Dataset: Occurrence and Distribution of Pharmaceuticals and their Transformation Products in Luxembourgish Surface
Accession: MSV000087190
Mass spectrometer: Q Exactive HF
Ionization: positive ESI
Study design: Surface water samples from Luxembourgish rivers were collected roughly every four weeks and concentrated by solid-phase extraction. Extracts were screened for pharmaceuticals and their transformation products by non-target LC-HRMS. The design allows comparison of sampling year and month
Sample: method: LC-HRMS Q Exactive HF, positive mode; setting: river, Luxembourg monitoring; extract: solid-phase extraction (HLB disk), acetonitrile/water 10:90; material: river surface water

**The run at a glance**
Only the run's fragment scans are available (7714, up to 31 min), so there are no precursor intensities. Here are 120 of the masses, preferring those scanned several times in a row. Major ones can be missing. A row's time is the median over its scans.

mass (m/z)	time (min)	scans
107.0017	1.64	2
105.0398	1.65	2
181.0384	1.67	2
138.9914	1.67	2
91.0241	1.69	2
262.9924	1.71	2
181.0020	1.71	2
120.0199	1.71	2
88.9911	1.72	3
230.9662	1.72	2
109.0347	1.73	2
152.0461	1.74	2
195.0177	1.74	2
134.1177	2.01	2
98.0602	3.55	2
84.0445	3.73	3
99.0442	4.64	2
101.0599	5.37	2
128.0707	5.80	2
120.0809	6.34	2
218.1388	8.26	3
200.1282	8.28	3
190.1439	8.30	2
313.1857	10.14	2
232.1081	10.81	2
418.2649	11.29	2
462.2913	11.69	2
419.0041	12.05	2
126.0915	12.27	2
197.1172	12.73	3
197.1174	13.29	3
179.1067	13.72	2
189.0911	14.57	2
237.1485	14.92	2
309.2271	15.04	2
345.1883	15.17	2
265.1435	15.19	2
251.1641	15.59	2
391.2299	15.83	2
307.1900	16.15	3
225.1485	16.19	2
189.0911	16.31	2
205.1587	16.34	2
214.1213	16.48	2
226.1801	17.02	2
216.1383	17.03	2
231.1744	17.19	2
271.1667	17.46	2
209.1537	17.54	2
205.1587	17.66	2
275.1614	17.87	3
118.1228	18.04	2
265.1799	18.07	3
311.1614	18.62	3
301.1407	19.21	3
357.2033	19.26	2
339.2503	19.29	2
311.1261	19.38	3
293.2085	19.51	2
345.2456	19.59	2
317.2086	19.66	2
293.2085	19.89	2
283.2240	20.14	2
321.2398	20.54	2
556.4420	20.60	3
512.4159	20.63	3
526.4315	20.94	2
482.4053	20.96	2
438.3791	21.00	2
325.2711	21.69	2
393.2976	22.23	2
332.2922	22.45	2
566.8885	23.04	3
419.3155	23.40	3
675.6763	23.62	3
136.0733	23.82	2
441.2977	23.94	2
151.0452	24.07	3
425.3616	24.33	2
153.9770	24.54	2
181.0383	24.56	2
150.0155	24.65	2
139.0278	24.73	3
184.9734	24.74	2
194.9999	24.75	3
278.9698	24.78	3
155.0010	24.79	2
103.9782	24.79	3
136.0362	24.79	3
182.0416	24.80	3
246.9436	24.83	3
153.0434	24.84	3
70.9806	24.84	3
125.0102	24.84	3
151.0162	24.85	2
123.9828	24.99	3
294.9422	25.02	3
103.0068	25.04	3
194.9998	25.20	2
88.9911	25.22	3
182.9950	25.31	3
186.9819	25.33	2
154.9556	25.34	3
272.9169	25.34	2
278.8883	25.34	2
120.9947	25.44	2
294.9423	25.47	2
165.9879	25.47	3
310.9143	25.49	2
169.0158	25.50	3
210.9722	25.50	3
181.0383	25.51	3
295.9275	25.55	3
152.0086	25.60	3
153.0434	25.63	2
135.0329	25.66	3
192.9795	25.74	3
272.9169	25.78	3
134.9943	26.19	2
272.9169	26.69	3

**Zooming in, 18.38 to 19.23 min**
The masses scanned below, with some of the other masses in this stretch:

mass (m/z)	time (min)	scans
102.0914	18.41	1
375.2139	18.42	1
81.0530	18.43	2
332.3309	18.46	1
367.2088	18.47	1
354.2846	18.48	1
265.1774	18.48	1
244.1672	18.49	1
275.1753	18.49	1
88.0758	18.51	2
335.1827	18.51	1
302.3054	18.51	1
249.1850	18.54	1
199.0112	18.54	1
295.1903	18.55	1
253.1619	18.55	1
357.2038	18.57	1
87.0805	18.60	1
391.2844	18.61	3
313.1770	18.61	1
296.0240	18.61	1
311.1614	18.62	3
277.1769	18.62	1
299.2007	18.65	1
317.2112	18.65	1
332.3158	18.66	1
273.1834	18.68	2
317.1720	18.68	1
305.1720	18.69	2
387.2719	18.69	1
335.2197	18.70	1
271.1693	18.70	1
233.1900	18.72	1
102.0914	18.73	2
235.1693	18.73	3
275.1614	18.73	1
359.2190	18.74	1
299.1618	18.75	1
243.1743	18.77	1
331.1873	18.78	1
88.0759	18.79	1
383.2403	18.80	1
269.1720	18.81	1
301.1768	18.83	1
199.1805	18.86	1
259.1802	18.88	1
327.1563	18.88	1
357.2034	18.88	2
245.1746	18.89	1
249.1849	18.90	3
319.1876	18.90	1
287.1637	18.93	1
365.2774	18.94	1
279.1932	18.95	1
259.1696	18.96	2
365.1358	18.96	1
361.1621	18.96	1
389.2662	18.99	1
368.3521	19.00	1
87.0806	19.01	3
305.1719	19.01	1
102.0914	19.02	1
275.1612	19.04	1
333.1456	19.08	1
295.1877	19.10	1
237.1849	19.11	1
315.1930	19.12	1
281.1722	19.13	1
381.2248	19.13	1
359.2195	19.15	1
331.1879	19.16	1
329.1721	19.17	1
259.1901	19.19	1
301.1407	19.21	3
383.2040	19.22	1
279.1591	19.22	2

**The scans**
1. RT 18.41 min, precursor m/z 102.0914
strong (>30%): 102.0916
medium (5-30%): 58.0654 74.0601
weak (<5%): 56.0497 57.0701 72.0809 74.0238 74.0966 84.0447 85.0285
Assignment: Composition C5H12NO+; not identified further.
Peaks:
- 56.0497: C3H6N+ (loss of C2H6O)
- 57.0701: C4H9+ (loss of CH3NO)
- 58.0654: C3H8N+ (loss of C2H4O)
- 72.0809: C4H10N+ (loss of CH2O)
- 74.0601: C3H8NO+ (loss of C2H4)
- 74.0966: C4H12N+ (loss of CO)
- 102.0916: C5H12NO+ precursor

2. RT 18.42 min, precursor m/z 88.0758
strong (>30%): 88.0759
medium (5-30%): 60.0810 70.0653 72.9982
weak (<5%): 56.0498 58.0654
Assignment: C4H10NO+; most likely C4H9NO as [M+H]+. No structure assigned.
Ranked candidates for C4H9NO [M+H]+:
- 2-(1-Aziridinyl)ethanol, OCCN1CC1: 0.16
- butanal oxime, CCCC=NO: 0.03
- N-propylformamide, CCCNC=O: 0.03
- not listed: 0.78
Peaks:
- 56.0498: C3H6N+ (loss of CH4O)
- 58.0654: C3H8N+ (loss of CH2O)
- 60.0810: C3H10N+ (loss of CO)
- 70.0653: C4H8N+ (loss of H2O)
- 88.0759: C4H10NO+ precursor

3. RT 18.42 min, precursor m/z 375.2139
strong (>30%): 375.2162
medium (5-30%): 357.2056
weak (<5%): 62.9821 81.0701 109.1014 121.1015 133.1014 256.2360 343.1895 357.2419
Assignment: C20H32NaO5+; most likely C20H32O5 as [M+Na]+. No structure assigned.
Ranked candidates for C20H32O5 [M+Na]+:
- Thromboxane A2, CCCCCC(O)C=CC1OC2CC(O2)C1CC=CCCCC(=O)O: 0.14
- Capillolide, C=C1C(=O)OC2(C)CCC1CC(O)C(C)(O)CCC=C(C)CCC2O: 0.04
- not listed: 0.82
Peaks:
- 81.0701: C6H9+
- 109.1014: C8H13+
- 121.1015: C9H13+
- 133.1014: C10H13+
- 343.1895: C19H28NaO4+ (loss of CH4O)
- 357.2056: C20H30NaO4+ (loss of H2O)
- 375.2162: C20H32NaO5+ precursor

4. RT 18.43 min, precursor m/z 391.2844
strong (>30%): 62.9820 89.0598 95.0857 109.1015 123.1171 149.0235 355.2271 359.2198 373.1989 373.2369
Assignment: Tentative composition C24H39O4+.
Peaks:
- 95.0857: C7H11+
- 109.1015: C8H13+
- 123.1171: C9H15+
- 149.0235: C8H5O3+

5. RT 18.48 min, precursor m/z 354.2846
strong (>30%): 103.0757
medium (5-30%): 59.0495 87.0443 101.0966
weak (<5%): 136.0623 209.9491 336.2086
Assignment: C17H40NO6+; most likely C17H36O6 as [M+NH4]+. No structure assigned. Class: Organooxygen compounds.
Ranked candidates for C17H36O6 [M+NH4]+:
- CCCCOCCOCCOCOCCOCCOCCCC: 0.42
- not listed: 0.58
Peaks:
- 59.0495: C3H7O+
- 87.0443: C4H7O2+
- 101.0966: C6H13O+
- 103.0757: C5H11O2+

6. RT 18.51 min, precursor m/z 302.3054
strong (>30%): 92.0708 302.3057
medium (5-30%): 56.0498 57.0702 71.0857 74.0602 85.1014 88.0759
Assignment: C18H40NO2+; most likely C18H39NO2 as [M+H]+. No structure assigned.
Peaks:
- 56.0498: C3H6N+
- 57.0702: C4H9+
- 71.0857: C5H11+
- 74.0602: C3H8NO+
- 85.1014: C6H13+
- 88.0759: C4H10NO+
- 92.0708: C3H10NO2+
- 302.3057: C18H40NO2+ precursor

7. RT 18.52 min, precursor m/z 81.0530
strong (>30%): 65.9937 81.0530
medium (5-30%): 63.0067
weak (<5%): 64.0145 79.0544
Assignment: Tentative composition C5H6N+. The selected precursor is its M+1 isotope peak.

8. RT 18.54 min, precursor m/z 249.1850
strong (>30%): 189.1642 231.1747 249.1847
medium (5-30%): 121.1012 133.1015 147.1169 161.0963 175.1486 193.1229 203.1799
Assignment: Composition C16H25O2+; not identified further.
Peaks:
- 121.1012: C9H13+
- 133.1015: C10H13+
- 147.1169: C11H15+
- 161.0963: C11H13O+ (loss of C5H12O)
- 175.1486: C13H19+ (loss of C3H6O2)
- 189.1642: C14H21+ (loss of C2H4O2)
- 193.1229: C12H17O2+ (loss of C4H8)
- 203.1799: C15H23+ (loss of CH2O2)
- 231.1747: C16H23O+ (loss of H2O)
- 249.1847: C16H25O2+ precursor

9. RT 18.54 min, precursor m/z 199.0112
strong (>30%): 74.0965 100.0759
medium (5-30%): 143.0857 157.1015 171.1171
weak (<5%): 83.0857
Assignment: Likely nickel adduct ion: NiC4H13O5+. A better scan would help confirm this.

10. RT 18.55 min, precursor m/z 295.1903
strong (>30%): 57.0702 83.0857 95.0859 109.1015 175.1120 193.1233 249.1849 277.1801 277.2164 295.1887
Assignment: Composition C17H27O4+; not identified further.
Peaks:
- 57.0702: C4H9+
- 83.0857: C6H11+
- 95.0859: C7H11+
- 109.1015: C8H13+
- 175.1120: C12H15O+
- 193.1233: C12H17O2+
- 249.1849: C16H25O2+ (loss of CH2O2)
- 277.1801: C17H25O3+ (loss of H2O)
- 295.1887: C17H27O4+ precursor

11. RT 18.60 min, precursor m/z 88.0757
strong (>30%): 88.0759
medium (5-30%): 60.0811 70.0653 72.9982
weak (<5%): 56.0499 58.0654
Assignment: Composition C4H10NO+; not identified further. Possibly formed in the source.
Peaks:
- 56.0499: C3H6N+ (loss of CH4O)
- 58.0654: C3H8N+ (loss of CH2O)
- 60.0811: C3H10N+ (loss of CO)
- 70.0653: C4H8N+ (loss of H2O)
- 88.0759: C4H10NO+ precursor

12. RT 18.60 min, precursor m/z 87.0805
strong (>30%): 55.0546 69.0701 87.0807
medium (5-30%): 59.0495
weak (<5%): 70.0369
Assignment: C5H11O+; most likely C5H10O as [M+H]+. No structure assigned. Class: Organooxygen compounds.
Ranked candidates for C5H10O [M+H]+:
- Pentanal, CCCCC=O: 0.37
- Isovaleraldehyde, CC(C)CC=O: 0.07
- 2-methylbutanal, CCC(C)C=O: 0.06
- 2-methyl-3-buten-2-ol, C=CC(C)(C)O: 0.05
- not listed: 0.45
Peaks:
- 55.0546: C4H7+ (loss of CH4O)
- 59.0495: C3H7O+ (loss of C2H4)
- 69.0701: C5H9+ (loss of H2O)
- 87.0807: C5H11O+ precursor

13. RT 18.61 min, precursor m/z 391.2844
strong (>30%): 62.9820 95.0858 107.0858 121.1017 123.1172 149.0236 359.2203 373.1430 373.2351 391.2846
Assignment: Composition C24H39O4+; not identified further.
Peaks:
- 95.0858: C7H11+
- 107.0858: C8H11+
- 121.1017: C9H13+
- 123.1172: C9H15+
- 149.0236: C8H5O3+
- 391.2846: C24H39O4+ precursor

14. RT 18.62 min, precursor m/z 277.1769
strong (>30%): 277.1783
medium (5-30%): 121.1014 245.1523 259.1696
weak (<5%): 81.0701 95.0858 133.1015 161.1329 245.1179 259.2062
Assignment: C15H26NaO3+; most likely C15H26O3 as [M+Na]+. No structure assigned. A better scan would help confirm this.
Peaks:
- 81.0701: C6H9+
- 95.0858: C7H11+
- 121.1014: C9H13+
- 133.1015: C10H13+
- 161.1329: C12H17+
- 245.1523: C14H22NaO2+ (loss of CH4O)
- 277.1783: C15H26NaO3+ precursor

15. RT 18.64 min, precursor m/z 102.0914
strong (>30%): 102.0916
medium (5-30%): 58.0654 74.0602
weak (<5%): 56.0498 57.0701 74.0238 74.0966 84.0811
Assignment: Composition C5H12NO+; not identified further.
Peaks:
- 56.0498: C3H6N+ (loss of C2H6O)
- 57.0701: C4H9+ (loss of CH3NO)
- 58.0654: C3H8N+ (loss of C2H4O)
- 74.0602: C3H8NO+ (loss of C2H4)
- 74.0966: C4H12N+ (loss of CO)
- 84.0811: C5H10N+ (loss of H2O)
- 102.0916: C5H12NO+ precursor

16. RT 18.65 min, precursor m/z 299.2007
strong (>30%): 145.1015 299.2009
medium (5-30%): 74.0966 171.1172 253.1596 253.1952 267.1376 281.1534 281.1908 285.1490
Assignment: Composition C20H27O2+; not identified further.
Peaks:
- 145.1015: C11H13+
- 171.1172: C13H15+
- 253.1596: C18H21O+ (loss of C2H6O)
- 253.1952: C19H25+ (loss of CH2O2)
- 281.1908: C20H25O+ (loss of H2O)
- 299.2009: C20H27O2+ precursor

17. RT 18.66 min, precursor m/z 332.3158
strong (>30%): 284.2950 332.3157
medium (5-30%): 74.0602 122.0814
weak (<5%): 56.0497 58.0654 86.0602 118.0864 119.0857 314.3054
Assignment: Composition C19H42NO3+; not identified further. Class: Organonitrogen compounds.
Peaks:
- 56.0497: C3H6N+
- 58.0654: C3H8N+
- 74.0602: C3H8NO+
- 86.0602: C4H8NO+
- 118.0864: C5H12NO2+
- 119.0857: C9H11+
- 122.0814: C4H12NO3+
- 284.2950: C18H38NO+ (loss of CH4O2)
- 314.3054: C19H40NO2+ (loss of H2O)
- 332.3157: C19H42NO3+ precursor

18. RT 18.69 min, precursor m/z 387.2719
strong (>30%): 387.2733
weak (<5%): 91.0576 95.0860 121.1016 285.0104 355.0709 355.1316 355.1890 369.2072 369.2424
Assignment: Composition C19H40NaO6+; not identified further. This ion alone may not settle the call.

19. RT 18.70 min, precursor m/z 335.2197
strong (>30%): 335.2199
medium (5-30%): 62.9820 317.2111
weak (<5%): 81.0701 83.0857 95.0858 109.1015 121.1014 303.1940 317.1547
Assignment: Precursor loses CH4O to 303.1940. Small ions: 121.1014 C9H13+, 109.1015 C8H13+, 95.0858 C7H11+, 83.0857 C6H11+, 81.0701 C6H9+.

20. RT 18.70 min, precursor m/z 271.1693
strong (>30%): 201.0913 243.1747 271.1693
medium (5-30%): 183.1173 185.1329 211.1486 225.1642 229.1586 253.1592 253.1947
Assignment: Composition C18H23O2+; not identified further.
Peaks:
- 183.1173: C14H15+ (loss of C4H8O2)
- 185.1329: C14H17+ (loss of C4H6O2)
- 201.0913: C13H13O2+ (loss of C5H10)
- 211.1486: C16H19+ (loss of C2H4O2)
- 225.1642: C17H21+ (loss of CH2O2)
- 229.1586: C16H21O+ (loss of C2H2O)
- 243.1747: C17H23O+ (loss of CO)
- 253.1592: C18H21O+ (loss of H2O)
- 271.1693: C18H23O2+ precursor

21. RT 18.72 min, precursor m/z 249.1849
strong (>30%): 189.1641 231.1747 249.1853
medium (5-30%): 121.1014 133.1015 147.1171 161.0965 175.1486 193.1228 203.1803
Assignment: Composition C16H25O2+; not identified further.
Peaks:
- 121.1014: C9H13+
- 133.1015: C10H13+
- 147.1171: C11H15+
- 161.0965: C11H13O+ (loss of C5H12O)
- 175.1486: C13H19+ (loss of C3H6O2)
- 189.1641: C14H21+ (loss of C2H4O2)
- 193.1228: C12H17O2+ (loss of C4H8)
- 203.1803: C15H23+ (loss of CH2O2)
- 231.1747: C16H23O+ (loss of H2O)
- 249.1853: C16H25O2+ precursor

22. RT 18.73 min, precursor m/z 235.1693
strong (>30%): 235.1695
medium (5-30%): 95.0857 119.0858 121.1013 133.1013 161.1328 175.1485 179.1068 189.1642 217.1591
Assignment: Composition C15H23O2+; not identified further.
Peaks:
- 95.0857: C7H11+
- 119.0858: C9H11+
- 121.1013: C9H13+
- 133.1013: C10H13+
- 161.1328: C12H17+ (loss of C3H6O2)
- 175.1485: C13H19+ (loss of C2H4O2)
- 179.1068: C11H15O2+ (loss of C4H8)
- 189.1642: C14H21+ (loss of CH2O2)
- 217.1591: C15H21O+ (loss of H2O)
- 235.1695: C15H23O2+ precursor

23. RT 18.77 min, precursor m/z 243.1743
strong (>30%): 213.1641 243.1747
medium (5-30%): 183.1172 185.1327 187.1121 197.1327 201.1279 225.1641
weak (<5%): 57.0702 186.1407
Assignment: Composition C17H23O+; not identified further.
Peaks:
- 57.0702: C4H9+
- 183.1172: C14H15+ (loss of C3H8O)
- 185.1327: C14H17+ (loss of C3H6O)
- 186.1407: C14H18+•
- 187.1121: C13H15O+ (loss of C4H8)
- 197.1327: C15H17+ (loss of C2H6O)
- 201.1279: C14H17O+ (loss of C3H6)
- 213.1641: C16H21+ (loss of CH2O)
- 225.1641: C17H21+ (loss of H2O)
- 243.1747: C17H23O+ precursor

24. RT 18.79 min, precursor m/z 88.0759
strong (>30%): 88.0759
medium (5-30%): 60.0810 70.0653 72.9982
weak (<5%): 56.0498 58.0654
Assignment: C4H10NO+; most likely C4H9NO as [M+H]+. No structure assigned.
Ranked candidates for C4H9NO [M+H]+:
- 2-(1-Aziridinyl)ethanol, OCCN1CC1: 0.16
- butanal oxime, CCCC=NO: 0.03
- N-propylformamide, CCCNC=O: 0.03
- not listed: 0.78
Peaks:
- 56.0498: C3H6N+ (loss of CH4O)
- 58.0654: C3H8N+ (loss of CH2O)
- 60.0810: C3H10N+ (loss of CO)
- 70.0653: C4H8N+ (loss of H2O)
- 88.0759: C4H10NO+ precursor

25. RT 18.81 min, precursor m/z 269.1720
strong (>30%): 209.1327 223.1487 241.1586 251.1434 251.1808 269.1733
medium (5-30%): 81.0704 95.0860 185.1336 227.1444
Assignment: Unassigned.

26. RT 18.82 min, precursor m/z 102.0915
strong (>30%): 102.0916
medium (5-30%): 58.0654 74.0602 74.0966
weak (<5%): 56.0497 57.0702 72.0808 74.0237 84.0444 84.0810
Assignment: Composition C5H12NO+; not identified further.
Peaks:
- 56.0497: C3H6N+ (loss of C2H6O)
- 57.0702: C4H9+ (loss of CH3NO)
- 58.0654: C3H8N+ (loss of C2H4O)
- 72.0808: C4H10N+ (loss of CH2O)
- 74.0602: C3H8NO+ (loss of C2H4)
- 74.0966: C4H12N+ (loss of CO)
- 84.0810: C5H10N+ (loss of H2O)
- 102.0916: C5H12NO+ precursor

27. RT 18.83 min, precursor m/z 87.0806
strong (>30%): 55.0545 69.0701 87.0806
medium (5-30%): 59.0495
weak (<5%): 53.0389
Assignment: C5H11O+; most likely C5H10O as [M+H]+. No structure assigned. Class: Organooxygen compounds.
Ranked candidates for C5H10O [M+H]+:
- Pentanal, CCCCC=O: 0.06
- 2-Pentanone, CCCC(C)=O: 0.05
- Isovaleraldehyde, CC(C)CC=O: 0.05
- not listed: 0.84
Peaks:
- 53.0389: C4H5+
- 55.0545: C4H7+ (loss of CH4O)
- 59.0495: C3H7O+ (loss of C2H4)
- 69.0701: C5H9+ (loss of H2O)
- 87.0806: C5H11O+ precursor

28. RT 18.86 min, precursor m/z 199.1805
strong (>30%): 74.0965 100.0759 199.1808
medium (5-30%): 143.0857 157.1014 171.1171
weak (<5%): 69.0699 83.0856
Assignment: [M+H]+ of C11H22N2O; a weak lead is 3-cyclohexyl-1,1-diethylurea, CCN(CC)C(=O)NC1CCCCC1 or something close to it. Class: Organic carbonic acids and derivatives.
Ranked candidates for C11H22N2O [M+H]+:
- 3-cyclohexyl-1,1-diethylurea, CCN(CC)C(=O)NC1CCCCC1: 0.27
- not listed: 0.73
Peaks:
- 69.0699: C5H9+
- 74.0965: C4H12N+
- 83.0856: C6H11+
- 100.0759: C5H10NO+ (loss of C6H13N)
- 199.1808: C11H23N2O+ precursor

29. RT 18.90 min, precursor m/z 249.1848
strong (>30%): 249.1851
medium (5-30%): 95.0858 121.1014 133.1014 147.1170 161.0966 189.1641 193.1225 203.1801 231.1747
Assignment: Composition C16H25O2+; not identified further.
Peaks:
- 95.0858: C7H11+
- 121.1014: C9H13+
- 133.1014: C10H13+
- 147.1170: C11H15+
- 161.0966: C11H13O+ (loss of C5H12O)
- 189.1641: C14H21+ (loss of C2H4O2)
- 193.1225: C12H17O2+ (loss of C4H8)
- 203.1801: C15H23+ (loss of CH2O2)
- 231.1747: C16H23O+ (loss of H2O)
- 249.1851: C16H25O2+ precursor

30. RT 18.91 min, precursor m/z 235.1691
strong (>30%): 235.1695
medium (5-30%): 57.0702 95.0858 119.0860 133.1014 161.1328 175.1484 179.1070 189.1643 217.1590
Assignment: Composition C15H23O2+; not identified further.
Peaks:
- 57.0702: C4H9+
- 95.0858: C7H11+
- 119.0860: C9H11+
- 133.1014: C10H13+
- 161.1328: C12H17+ (loss of C3H6O2)
- 175.1484: C13H19+ (loss of C2H4O2)
- 179.1070: C11H15O2+ (loss of C4H8)
- 189.1643: C14H21+ (loss of CH2O2)
- 217.1590: C15H21O+ (loss of H2O)
- 235.1695: C15H23O2+ precursor

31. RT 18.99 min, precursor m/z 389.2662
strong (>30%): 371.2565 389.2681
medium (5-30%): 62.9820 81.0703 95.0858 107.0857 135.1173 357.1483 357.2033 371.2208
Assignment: Precursor loses H2O to 371.2565. Small ions: 135.1173 C10H15+, 107.0857 C8H11+, 95.0858 C7H11+, 81.0703 C6H9+.

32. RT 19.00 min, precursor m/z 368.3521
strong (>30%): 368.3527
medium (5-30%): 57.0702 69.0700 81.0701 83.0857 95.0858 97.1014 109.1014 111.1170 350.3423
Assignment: Composition C23H46NO2+; not identified further. Class: Fatty Acyls.
Peaks:
- 57.0702: C4H9+
- 69.0700: C5H9+
- 81.0701: C6H9+
- 83.0857: C6H11+
- 95.0858: C7H11+
- 97.1014: C7H13+
- 109.1014: C8H13+
- 111.1170: C8H15+
- 350.3423: C23H44NO+ (loss of H2O)
- 368.3527: C23H46NO2+ precursor

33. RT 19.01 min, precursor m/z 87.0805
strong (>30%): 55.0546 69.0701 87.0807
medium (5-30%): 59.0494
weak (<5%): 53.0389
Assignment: C5H11O+; most likely C5H10O as [M+H]+. No structure assigned. Class: Organooxygen compounds.
Ranked candidates for C5H10O [M+H]+:
- Pentanal, CCCCC=O: 0.06
- 2-Pentanone, CCCC(C)=O: 0.05
- Isovaleraldehyde, CC(C)CC=O: 0.05
- not listed: 0.84
Peaks:
- 53.0389: C4H5+
- 55.0546: C4H7+ (loss of CH4O)
- 59.0494: C3H7O+ (loss of C2H4)
- 69.0701: C5H9+ (loss of H2O)
- 87.0807: C5H11O+ precursor

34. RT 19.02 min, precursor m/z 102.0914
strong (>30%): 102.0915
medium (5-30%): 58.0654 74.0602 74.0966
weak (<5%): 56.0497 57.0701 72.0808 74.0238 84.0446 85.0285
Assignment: Composition C5H12NO+; not identified further.
Peaks:
- 56.0497: C3H6N+ (loss of C2H6O)
- 57.0701: C4H9+ (loss of CH3NO)
- 58.0654: C3H8N+ (loss of C2H4O)
- 72.0808: C4H10N+ (loss of CH2O)
- 74.0602: C3H8NO+ (loss of C2H4)
- 74.0966: C4H12N+ (loss of CO)
- 102.0915: C5H12NO+ precursor

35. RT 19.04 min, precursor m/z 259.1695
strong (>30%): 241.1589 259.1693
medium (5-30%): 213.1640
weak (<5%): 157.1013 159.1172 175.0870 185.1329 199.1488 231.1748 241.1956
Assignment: Composition C17H23O2+; not identified further.
Peaks:
- 157.1013: C12H13+
- 159.1172: C12H15+
- 185.1329: C14H17+ (loss of C3H6O2)
- 199.1488: C15H19+ (loss of C2H4O2)
- 213.1640: C16H21+ (loss of CH2O2)
- 231.1748: C16H23O+ (loss of CO)
- 241.1589: C17H21O+ (loss of H2O)
- 259.1693: C17H23O2+ precursor

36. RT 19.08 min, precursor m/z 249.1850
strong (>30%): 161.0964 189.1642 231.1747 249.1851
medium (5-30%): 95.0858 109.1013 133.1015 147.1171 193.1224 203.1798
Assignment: Composition C16H25O2+; not identified further.
Peaks:
- 95.0858: C7H11+
- 109.1013: C8H13+
- 133.1015: C10H13+
- 147.1171: C11H15+
- 161.0964: C11H13O+ (loss of C5H12O)
- 189.1642: C14H21+ (loss of C2H4O2)
- 193.1224: C12H17O2+ (loss of C4H8)
- 203.1798: C15H23+ (loss of CH2O2)
- 231.1747: C16H23O+ (loss of H2O)
- 249.1851: C16H25O2+ precursor

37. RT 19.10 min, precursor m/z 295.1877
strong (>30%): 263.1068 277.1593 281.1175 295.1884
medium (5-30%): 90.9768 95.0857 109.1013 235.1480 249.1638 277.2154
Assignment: Tentative composition C15H28NaO4+. This ion alone may not settle the call.

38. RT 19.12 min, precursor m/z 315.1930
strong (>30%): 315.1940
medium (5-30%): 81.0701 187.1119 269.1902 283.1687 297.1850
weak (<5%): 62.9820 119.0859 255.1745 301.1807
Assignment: Composition C18H28NaO3+; not identified further. This ion alone may not settle the call.
Peaks:
- 81.0701: C6H9+
- 119.0859: C9H11+
- 187.1119: C13H15O+
- 255.1745: C18H23O+
- 283.1687: C17H24NaO2+ (loss of CH4O)
- 315.1940: C18H28NaO3+ precursor

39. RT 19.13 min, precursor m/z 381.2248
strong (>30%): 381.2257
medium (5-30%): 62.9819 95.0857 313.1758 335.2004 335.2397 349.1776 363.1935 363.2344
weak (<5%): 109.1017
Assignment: Small ions: 109.1017 C8H13+, 95.0857 C7H11+.

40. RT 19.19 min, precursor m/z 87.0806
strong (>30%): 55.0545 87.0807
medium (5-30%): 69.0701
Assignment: C5H11O+; most likely C5H10O as [M+H]+. No structure assigned. Class: Organooxygen compounds.
Ranked candidates for C5H10O [M+H]+:
- Pentanal, CCCCC=O: 0.06
- 2-Pentanone, CCCC(C)=O: 0.05
- Isovaleraldehyde, CC(C)CC=O: 0.05
- not listed: 0.84
Peaks:
- 55.0545: C4H7+ (loss of CH4O)
- 69.0701: C5H9+ (loss of H2O)
- 87.0807: C5H11O+ precursor

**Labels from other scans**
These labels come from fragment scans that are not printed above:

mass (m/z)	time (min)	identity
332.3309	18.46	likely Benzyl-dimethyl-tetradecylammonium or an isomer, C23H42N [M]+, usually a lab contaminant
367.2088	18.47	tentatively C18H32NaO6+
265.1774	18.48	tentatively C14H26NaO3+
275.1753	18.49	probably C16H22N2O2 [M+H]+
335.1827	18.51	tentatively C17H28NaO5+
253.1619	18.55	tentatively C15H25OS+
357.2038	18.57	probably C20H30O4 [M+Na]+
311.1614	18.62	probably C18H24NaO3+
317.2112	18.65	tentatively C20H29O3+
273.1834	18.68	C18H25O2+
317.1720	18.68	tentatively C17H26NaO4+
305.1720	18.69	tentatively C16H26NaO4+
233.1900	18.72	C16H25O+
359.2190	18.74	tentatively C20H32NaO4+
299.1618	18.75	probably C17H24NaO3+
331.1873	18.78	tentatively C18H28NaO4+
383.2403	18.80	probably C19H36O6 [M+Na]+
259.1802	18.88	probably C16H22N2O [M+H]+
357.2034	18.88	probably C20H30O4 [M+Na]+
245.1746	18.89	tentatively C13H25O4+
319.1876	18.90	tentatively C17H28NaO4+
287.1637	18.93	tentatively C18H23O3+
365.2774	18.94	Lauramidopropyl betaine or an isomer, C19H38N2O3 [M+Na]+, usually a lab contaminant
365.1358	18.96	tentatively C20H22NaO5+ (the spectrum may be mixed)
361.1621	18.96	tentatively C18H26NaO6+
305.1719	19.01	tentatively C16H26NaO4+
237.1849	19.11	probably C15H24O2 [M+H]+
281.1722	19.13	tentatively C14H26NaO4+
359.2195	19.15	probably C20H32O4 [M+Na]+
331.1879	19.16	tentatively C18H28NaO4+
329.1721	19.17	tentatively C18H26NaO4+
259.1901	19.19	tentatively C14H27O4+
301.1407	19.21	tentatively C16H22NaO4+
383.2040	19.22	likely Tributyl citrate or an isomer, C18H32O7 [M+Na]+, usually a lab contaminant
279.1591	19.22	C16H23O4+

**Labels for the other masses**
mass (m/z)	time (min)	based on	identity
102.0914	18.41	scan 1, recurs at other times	C5H12NO+ (perhaps background, or a peak's tail)
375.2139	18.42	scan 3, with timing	probably C20H32O5 [M+Na]+, though it may just be [M+K]+ of the molecule that gives 354.2846 (C17H36O6)
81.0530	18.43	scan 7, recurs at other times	perhaps an isotope peak of C5H6N+ (perhaps background, or a peak's tail)
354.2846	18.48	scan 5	probably C17H36O6 [M+NH4]+
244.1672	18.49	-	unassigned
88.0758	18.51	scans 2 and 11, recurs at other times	probably C4H9NO [M+H]+ (perhaps background, or a peak's tail)
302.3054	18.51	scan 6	probably C18H39NO2 [M+H]+
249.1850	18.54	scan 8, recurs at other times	C16H25O2+ (perhaps background, or a peak's tail)
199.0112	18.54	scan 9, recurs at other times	probably a nickel adduct ion (perhaps background, or a peak's tail)
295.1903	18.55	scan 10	C17H27O4+
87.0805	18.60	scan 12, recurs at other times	probably C5H10O [M+H]+ (perhaps background, or a peak's tail)
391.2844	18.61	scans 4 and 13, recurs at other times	tentatively C24H39O4+ (perhaps background, or a peak's tail)
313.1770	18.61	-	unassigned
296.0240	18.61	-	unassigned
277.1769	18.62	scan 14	probably C15H26O3 [M+Na]+
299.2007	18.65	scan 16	C20H27O2+
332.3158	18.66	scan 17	C19H42NO3+
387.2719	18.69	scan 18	probably C19H40NaO6+
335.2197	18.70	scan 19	unassigned
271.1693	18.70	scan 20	C18H23O2+
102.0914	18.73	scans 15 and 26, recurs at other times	C5H12NO+ (perhaps background, or a peak's tail)
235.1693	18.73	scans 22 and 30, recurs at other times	C15H23O2+ (perhaps background, or a peak's tail)
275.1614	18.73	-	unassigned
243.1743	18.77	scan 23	C17H23O+
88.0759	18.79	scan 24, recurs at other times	probably C4H9NO [M+H]+ (perhaps background, or a peak's tail)
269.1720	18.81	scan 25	unassigned
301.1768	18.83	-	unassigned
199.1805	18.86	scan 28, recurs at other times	tentatively 3-cyclohexyl-1,1-diethylurea or an isomer, C11H22N2O [M+H]+ (perhaps background, or a peak's tail)
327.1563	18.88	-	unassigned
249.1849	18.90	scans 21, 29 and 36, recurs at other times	C16H25O2+ (perhaps background, or a peak's tail)
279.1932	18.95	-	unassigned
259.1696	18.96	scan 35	C17H23O2+
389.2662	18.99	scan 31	unassigned
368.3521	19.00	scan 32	C23H46NO2+
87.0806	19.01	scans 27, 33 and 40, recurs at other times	probably C5H10O [M+H]+ (perhaps background, or a peak's tail)
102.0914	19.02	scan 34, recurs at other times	C5H12NO+ (perhaps background, or a peak's tail)
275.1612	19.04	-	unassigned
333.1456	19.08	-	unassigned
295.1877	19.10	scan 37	tentatively C15H28NaO4+
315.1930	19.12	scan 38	probably C18H28NaO3+
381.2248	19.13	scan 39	unassigned